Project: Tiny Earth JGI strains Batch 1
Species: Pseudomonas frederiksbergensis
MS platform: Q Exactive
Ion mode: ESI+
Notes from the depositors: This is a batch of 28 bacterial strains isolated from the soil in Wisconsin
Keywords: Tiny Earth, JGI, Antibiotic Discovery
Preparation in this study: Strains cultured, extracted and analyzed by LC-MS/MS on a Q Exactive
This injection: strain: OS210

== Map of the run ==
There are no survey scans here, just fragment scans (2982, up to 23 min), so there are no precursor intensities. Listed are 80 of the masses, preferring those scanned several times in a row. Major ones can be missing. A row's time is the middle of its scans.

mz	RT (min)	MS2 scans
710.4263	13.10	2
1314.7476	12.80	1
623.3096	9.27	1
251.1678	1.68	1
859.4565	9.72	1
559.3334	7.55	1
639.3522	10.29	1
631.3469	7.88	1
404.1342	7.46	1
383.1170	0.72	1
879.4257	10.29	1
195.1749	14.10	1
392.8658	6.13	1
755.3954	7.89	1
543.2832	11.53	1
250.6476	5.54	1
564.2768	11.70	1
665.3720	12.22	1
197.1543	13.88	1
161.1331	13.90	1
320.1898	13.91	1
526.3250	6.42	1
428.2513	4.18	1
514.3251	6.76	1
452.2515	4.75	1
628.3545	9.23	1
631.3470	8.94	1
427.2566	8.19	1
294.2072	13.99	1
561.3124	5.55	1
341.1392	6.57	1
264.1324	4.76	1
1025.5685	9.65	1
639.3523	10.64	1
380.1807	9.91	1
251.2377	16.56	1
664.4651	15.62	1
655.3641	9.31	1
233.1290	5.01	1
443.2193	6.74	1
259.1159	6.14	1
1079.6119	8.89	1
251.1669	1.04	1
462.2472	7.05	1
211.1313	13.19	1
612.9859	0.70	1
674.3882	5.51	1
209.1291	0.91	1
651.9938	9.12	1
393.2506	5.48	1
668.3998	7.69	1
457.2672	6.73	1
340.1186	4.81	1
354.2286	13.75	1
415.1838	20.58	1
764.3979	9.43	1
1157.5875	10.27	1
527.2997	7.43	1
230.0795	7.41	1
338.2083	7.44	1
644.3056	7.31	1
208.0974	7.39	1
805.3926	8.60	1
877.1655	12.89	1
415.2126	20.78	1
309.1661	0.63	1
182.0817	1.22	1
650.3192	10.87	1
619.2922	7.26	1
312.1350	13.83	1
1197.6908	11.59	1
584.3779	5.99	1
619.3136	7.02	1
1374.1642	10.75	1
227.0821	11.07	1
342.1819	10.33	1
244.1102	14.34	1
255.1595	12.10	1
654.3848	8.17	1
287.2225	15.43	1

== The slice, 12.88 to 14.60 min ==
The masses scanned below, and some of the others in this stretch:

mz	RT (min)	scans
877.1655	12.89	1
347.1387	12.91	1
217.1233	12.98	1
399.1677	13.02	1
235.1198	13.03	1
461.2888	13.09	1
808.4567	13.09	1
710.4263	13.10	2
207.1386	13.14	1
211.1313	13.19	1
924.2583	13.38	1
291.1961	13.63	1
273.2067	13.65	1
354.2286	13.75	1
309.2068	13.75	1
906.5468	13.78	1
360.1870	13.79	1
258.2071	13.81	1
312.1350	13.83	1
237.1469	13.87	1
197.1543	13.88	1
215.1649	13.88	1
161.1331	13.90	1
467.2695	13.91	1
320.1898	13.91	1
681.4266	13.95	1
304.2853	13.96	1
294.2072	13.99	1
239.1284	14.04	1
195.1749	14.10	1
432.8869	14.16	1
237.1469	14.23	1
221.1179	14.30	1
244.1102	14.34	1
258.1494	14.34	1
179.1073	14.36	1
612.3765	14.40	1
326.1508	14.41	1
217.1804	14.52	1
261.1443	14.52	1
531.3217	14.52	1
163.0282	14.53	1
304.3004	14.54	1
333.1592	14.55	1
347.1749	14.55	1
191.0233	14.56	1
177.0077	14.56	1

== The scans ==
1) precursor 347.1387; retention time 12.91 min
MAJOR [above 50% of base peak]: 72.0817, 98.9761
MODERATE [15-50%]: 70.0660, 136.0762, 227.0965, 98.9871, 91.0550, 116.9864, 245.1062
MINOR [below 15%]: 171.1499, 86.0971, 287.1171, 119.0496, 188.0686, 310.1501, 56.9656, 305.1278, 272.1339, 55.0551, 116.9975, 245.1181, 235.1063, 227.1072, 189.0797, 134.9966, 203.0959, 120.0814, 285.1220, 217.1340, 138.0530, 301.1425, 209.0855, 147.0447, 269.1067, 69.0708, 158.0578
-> Neutral losses: C2H4O2 to 287.1171. Fragments with one fitting formula: 171.1499 C9H19N2O+, 136.0762 C8H10NO+, 91.0550 C7H7+, 86.0971 C5H12N+. Often a marker: 136.0762 (tyrosine immonium), 91.0550 (benzyl or tropylium); isomers are possible. No confident formula. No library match.

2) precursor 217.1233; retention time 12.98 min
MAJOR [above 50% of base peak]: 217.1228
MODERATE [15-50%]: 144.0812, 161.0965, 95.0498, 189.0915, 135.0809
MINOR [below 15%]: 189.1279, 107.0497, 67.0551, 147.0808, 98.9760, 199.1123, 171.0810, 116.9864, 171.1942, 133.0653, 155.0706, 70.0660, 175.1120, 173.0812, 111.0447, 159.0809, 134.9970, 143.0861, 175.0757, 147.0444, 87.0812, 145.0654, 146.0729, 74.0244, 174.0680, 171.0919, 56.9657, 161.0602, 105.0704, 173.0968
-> Neutral losses: H2O to 199.1123, CO to 189.1279, C2H4 to 189.0915, C2H6O to 171.0810. Fragments with one fitting formula: 144.0812 C10H10N+, 143.0861 C11H11+, 135.0809 C9H11O+, 111.0447 C6H7O2+, 107.0497 C7H7O+, 95.0498 C6H7O+. No confident formula. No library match.

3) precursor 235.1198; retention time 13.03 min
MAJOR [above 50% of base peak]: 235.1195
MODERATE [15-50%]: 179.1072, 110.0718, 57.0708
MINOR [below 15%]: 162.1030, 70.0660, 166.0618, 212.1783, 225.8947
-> Composition C11H15N4O2+; not identified further. Estimated probability 1.00. Likely class: Carboxylic acids and derivatives.
Fragment ions:
- 235.1195 = precursor
- 166.0618 = C7H8N3O2+
- 162.1030 = C9H12N3+
- 110.0718 = C5H8N3+
- 70.0660 = C4H8N+
- 57.0708 = C4H9+

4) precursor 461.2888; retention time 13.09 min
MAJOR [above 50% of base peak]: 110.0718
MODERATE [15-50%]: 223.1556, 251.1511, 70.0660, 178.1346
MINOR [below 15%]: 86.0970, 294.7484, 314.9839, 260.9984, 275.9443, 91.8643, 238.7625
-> Fragments with one fitting formula: 110.0718 C5H8N3+, 86.0970 C5H12N+. Often a marker: 110.0718 (histidine immonium); isomers are possible. No confident formula. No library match.

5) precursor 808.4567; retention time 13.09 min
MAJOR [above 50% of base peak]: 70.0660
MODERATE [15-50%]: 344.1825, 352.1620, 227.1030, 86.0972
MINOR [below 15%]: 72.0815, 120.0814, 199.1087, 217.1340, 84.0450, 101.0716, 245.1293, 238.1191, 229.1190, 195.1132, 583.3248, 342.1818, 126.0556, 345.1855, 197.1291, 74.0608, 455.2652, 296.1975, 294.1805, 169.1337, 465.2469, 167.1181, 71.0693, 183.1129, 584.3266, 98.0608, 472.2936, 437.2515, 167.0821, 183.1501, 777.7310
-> Fragments with one fitting formula: 120.0814 C8H10N+, 101.0716 C4H9N2O+, 86.0972 C5H12N+, 84.0450 C4H6NO+, 72.0815 C4H10N+. Often a marker: 86.0972 (leucine or isoleucine immonium); isomers are possible. No confident formula. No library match.

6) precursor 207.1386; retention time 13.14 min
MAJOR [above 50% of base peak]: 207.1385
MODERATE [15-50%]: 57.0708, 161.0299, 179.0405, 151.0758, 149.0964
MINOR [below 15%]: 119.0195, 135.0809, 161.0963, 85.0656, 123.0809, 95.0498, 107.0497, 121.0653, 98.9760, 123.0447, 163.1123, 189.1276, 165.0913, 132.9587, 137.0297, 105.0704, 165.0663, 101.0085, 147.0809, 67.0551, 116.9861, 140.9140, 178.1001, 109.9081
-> Ion C13H19O2+, likely [M+H]+ of C13H18O2; structure open. Estimated probability 0.88.
Fragment ions:
- 207.1385 = precursor
- 189.1276 = C13H17O+
- 165.0913 = C10H13O2+
- 163.1123 = C11H15O+
- 161.0963 = C11H13O+
- 151.0758 = C9H11O2+
- 149.0964 = C10H13O+
- 147.0809 = C10H11O+
- 135.0809 = C9H11O+
- 123.0809 = C8H11O+
- 123.0447 = C7H7O2+
- 121.0653 = C8H9O+
- 107.0497 = C7H7O+
- 105.0704 = C8H9+
- 95.0498 = C6H7O+
- 85.0656 = C5H9O+
- 67.0551 = C5H7+
- 57.0708 = C4H9+

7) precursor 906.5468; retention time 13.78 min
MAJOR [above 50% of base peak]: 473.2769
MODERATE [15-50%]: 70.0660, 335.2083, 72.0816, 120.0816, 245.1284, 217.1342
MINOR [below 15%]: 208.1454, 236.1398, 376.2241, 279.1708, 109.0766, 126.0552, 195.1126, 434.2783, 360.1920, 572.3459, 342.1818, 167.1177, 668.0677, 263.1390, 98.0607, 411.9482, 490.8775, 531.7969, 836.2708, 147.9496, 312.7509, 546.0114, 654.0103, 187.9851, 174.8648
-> Fragments with one fitting formula: 120.0816 C8H10N+, 109.0766 C6H9N2+. Often a marker: 120.0816 (phenylalanine immonium); isomers are possible. No confident formula. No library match.

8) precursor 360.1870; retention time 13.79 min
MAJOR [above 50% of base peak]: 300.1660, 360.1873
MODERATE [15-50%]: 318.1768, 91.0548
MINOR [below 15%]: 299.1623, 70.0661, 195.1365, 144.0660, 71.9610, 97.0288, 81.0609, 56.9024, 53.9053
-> Best ion formula, uncertain: C19H28NaO5+. The selected precursor is its M+1 isotope peak.

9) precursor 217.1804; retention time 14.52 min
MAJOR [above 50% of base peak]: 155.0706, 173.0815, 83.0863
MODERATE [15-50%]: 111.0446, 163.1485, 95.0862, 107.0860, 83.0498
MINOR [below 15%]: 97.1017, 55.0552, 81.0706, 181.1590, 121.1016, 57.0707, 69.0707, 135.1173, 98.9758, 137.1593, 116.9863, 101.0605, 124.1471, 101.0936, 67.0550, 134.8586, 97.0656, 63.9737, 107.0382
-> Ion C12H25O3+, likely [M+H]+ of C12H24O3; structure open. Estimated probability 0.86.
Fragment ions:
- 181.1590 = C12H21O+
- 163.1485 = C12H19+
- 135.1173 = C10H15+
- 121.1016 = C9H13+
- 107.0860 = C8H11+
- 101.0605 = C5H9O2+
- 97.1017 = C7H13+
- 97.0656 = C6H9O+
- 95.0862 = C7H11+
- 83.0863 = C6H11+
- 83.0498 = C5H7O+
- 81.0706 = C6H9+
- 69.0707 = C5H9+
- 67.0550 = C5H7+
- 57.0707 = C4H9+
- 55.0552 = C4H7+

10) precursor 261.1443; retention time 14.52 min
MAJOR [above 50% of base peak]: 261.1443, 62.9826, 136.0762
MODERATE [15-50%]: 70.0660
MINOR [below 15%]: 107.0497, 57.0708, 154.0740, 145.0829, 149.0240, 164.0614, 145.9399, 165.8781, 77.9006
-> Elutes with scan 9, and together they fit one molecule, C12H24O3, as [M+H]+ there and [M+2Na-H]+ here. Without that clue: No confident formula. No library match.

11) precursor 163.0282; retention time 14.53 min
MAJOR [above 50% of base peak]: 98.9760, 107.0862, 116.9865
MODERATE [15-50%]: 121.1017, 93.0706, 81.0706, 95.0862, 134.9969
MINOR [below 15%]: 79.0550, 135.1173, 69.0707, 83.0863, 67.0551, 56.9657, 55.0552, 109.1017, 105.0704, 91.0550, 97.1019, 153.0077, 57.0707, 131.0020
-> Neutral losses: C2H4 to 134.9969, C2H6O to 116.9865. No confident formula. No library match.

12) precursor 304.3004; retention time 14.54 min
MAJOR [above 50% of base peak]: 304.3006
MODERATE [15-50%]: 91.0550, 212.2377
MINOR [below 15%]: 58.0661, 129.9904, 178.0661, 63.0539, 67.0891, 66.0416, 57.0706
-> [M]+ of C21H38N; probably Benzododecinium, CCCCCCCCCCCC[N+](C)(C)Cc1ccccc1 or a near isomer. Estimated probability 0.85. Likely class: Benzene and substituted derivatives.
Fragment ions:
- 304.3006 = precursor
- 212.2377 = C14H30N+
- 91.0550 = C7H7+
- 58.0661 = C3H8N+

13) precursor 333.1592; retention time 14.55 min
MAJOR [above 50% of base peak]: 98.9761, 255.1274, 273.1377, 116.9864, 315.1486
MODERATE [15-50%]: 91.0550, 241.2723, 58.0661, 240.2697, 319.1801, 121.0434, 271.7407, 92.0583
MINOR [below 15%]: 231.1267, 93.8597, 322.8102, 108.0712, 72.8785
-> Neutral losses: H2O to 315.1486, C2H4O2 to 273.1377. Fragments with one fitting formula: 91.0550 C7H7+. Often a marker: 91.0550 (benzyl or tropylium); isomers are possible. No confident formula. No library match.

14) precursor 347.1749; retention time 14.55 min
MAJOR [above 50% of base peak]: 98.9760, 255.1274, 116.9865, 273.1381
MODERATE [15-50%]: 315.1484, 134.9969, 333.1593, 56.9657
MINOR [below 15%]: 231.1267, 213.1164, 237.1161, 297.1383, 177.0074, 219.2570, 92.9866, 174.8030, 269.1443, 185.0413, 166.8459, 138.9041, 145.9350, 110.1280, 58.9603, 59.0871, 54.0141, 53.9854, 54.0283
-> Reads as calcium adduct ion (CaC15H31O6+). Estimated probability 0.73.

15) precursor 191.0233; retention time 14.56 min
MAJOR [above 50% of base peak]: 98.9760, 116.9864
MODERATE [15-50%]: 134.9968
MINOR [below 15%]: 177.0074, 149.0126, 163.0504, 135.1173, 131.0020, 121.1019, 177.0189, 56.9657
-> Reads as calcium adduct ion (CaC5H11O5+). Estimated probability 0.88.

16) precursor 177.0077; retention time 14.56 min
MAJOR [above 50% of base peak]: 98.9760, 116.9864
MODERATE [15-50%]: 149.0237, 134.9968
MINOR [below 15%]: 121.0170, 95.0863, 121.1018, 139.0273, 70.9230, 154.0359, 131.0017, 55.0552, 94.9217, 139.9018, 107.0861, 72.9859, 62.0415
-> Reads as calcium adduct ion (CaC4H9O5+). Estimated probability 0.91.

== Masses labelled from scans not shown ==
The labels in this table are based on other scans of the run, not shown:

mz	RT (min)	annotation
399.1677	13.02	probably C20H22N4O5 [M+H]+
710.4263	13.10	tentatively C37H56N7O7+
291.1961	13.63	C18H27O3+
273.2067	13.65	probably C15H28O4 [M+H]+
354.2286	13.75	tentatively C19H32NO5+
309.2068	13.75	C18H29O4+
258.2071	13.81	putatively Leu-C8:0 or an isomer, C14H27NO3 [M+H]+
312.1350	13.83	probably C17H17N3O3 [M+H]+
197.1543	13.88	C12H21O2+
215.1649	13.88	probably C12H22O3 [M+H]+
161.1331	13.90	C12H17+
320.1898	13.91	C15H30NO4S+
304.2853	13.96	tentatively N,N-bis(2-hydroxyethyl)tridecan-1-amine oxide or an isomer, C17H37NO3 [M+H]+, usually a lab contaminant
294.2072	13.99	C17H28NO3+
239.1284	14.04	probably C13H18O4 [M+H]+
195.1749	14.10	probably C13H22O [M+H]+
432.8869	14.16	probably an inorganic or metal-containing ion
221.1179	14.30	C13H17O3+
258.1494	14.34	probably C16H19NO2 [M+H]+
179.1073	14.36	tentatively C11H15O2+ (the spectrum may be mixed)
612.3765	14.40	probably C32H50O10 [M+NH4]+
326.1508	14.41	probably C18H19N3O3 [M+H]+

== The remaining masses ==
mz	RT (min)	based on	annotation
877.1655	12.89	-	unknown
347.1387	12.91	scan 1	unknown
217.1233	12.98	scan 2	unknown
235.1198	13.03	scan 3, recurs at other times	C11H15N4O2+ (perhaps background, or a peak's tail)
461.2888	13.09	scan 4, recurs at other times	unknown (perhaps background, or a peak's tail)
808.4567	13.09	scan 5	unknown
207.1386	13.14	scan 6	probably C13H18O2 [M+H]+
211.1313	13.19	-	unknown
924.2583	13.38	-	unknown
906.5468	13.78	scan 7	unknown
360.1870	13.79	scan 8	perhaps an isotope peak of C19H28NaO5+
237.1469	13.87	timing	probably [M+Na]+ of the molecule that gives 215.1649 (C12H22O3)
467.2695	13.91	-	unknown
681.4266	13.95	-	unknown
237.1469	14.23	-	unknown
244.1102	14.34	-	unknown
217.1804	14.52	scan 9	probably C12H24O3 [M+H]+
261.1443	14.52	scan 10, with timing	probably [M+2Na-H]+ of the molecule that gives 217.1804 (C12H24O3)
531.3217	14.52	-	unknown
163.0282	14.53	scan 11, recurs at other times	unknown (perhaps background, or a peak's tail)
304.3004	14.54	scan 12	likely Benzododecinium or an isomer, C21H38N [M]+, usually a lab contaminant
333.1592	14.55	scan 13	unknown
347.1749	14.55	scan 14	probably a calcium adduct ion
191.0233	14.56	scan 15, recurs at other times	probably a calcium adduct ion (perhaps background, or a peak's tail)
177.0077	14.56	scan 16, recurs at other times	probably a calcium adduct ion (perhaps background, or a peak's tail)

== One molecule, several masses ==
- At 13.88 min, 2 masses probably come from one molecule, C12H22O3: 215.1649 [M+H]+ and 237.1469 [M+Na]+.
- At 14.52 min, 2 masses probably come from one molecule, C12H24O3: 217.1804 [M+H]+ and 261.1443 [M+2Na-H]+.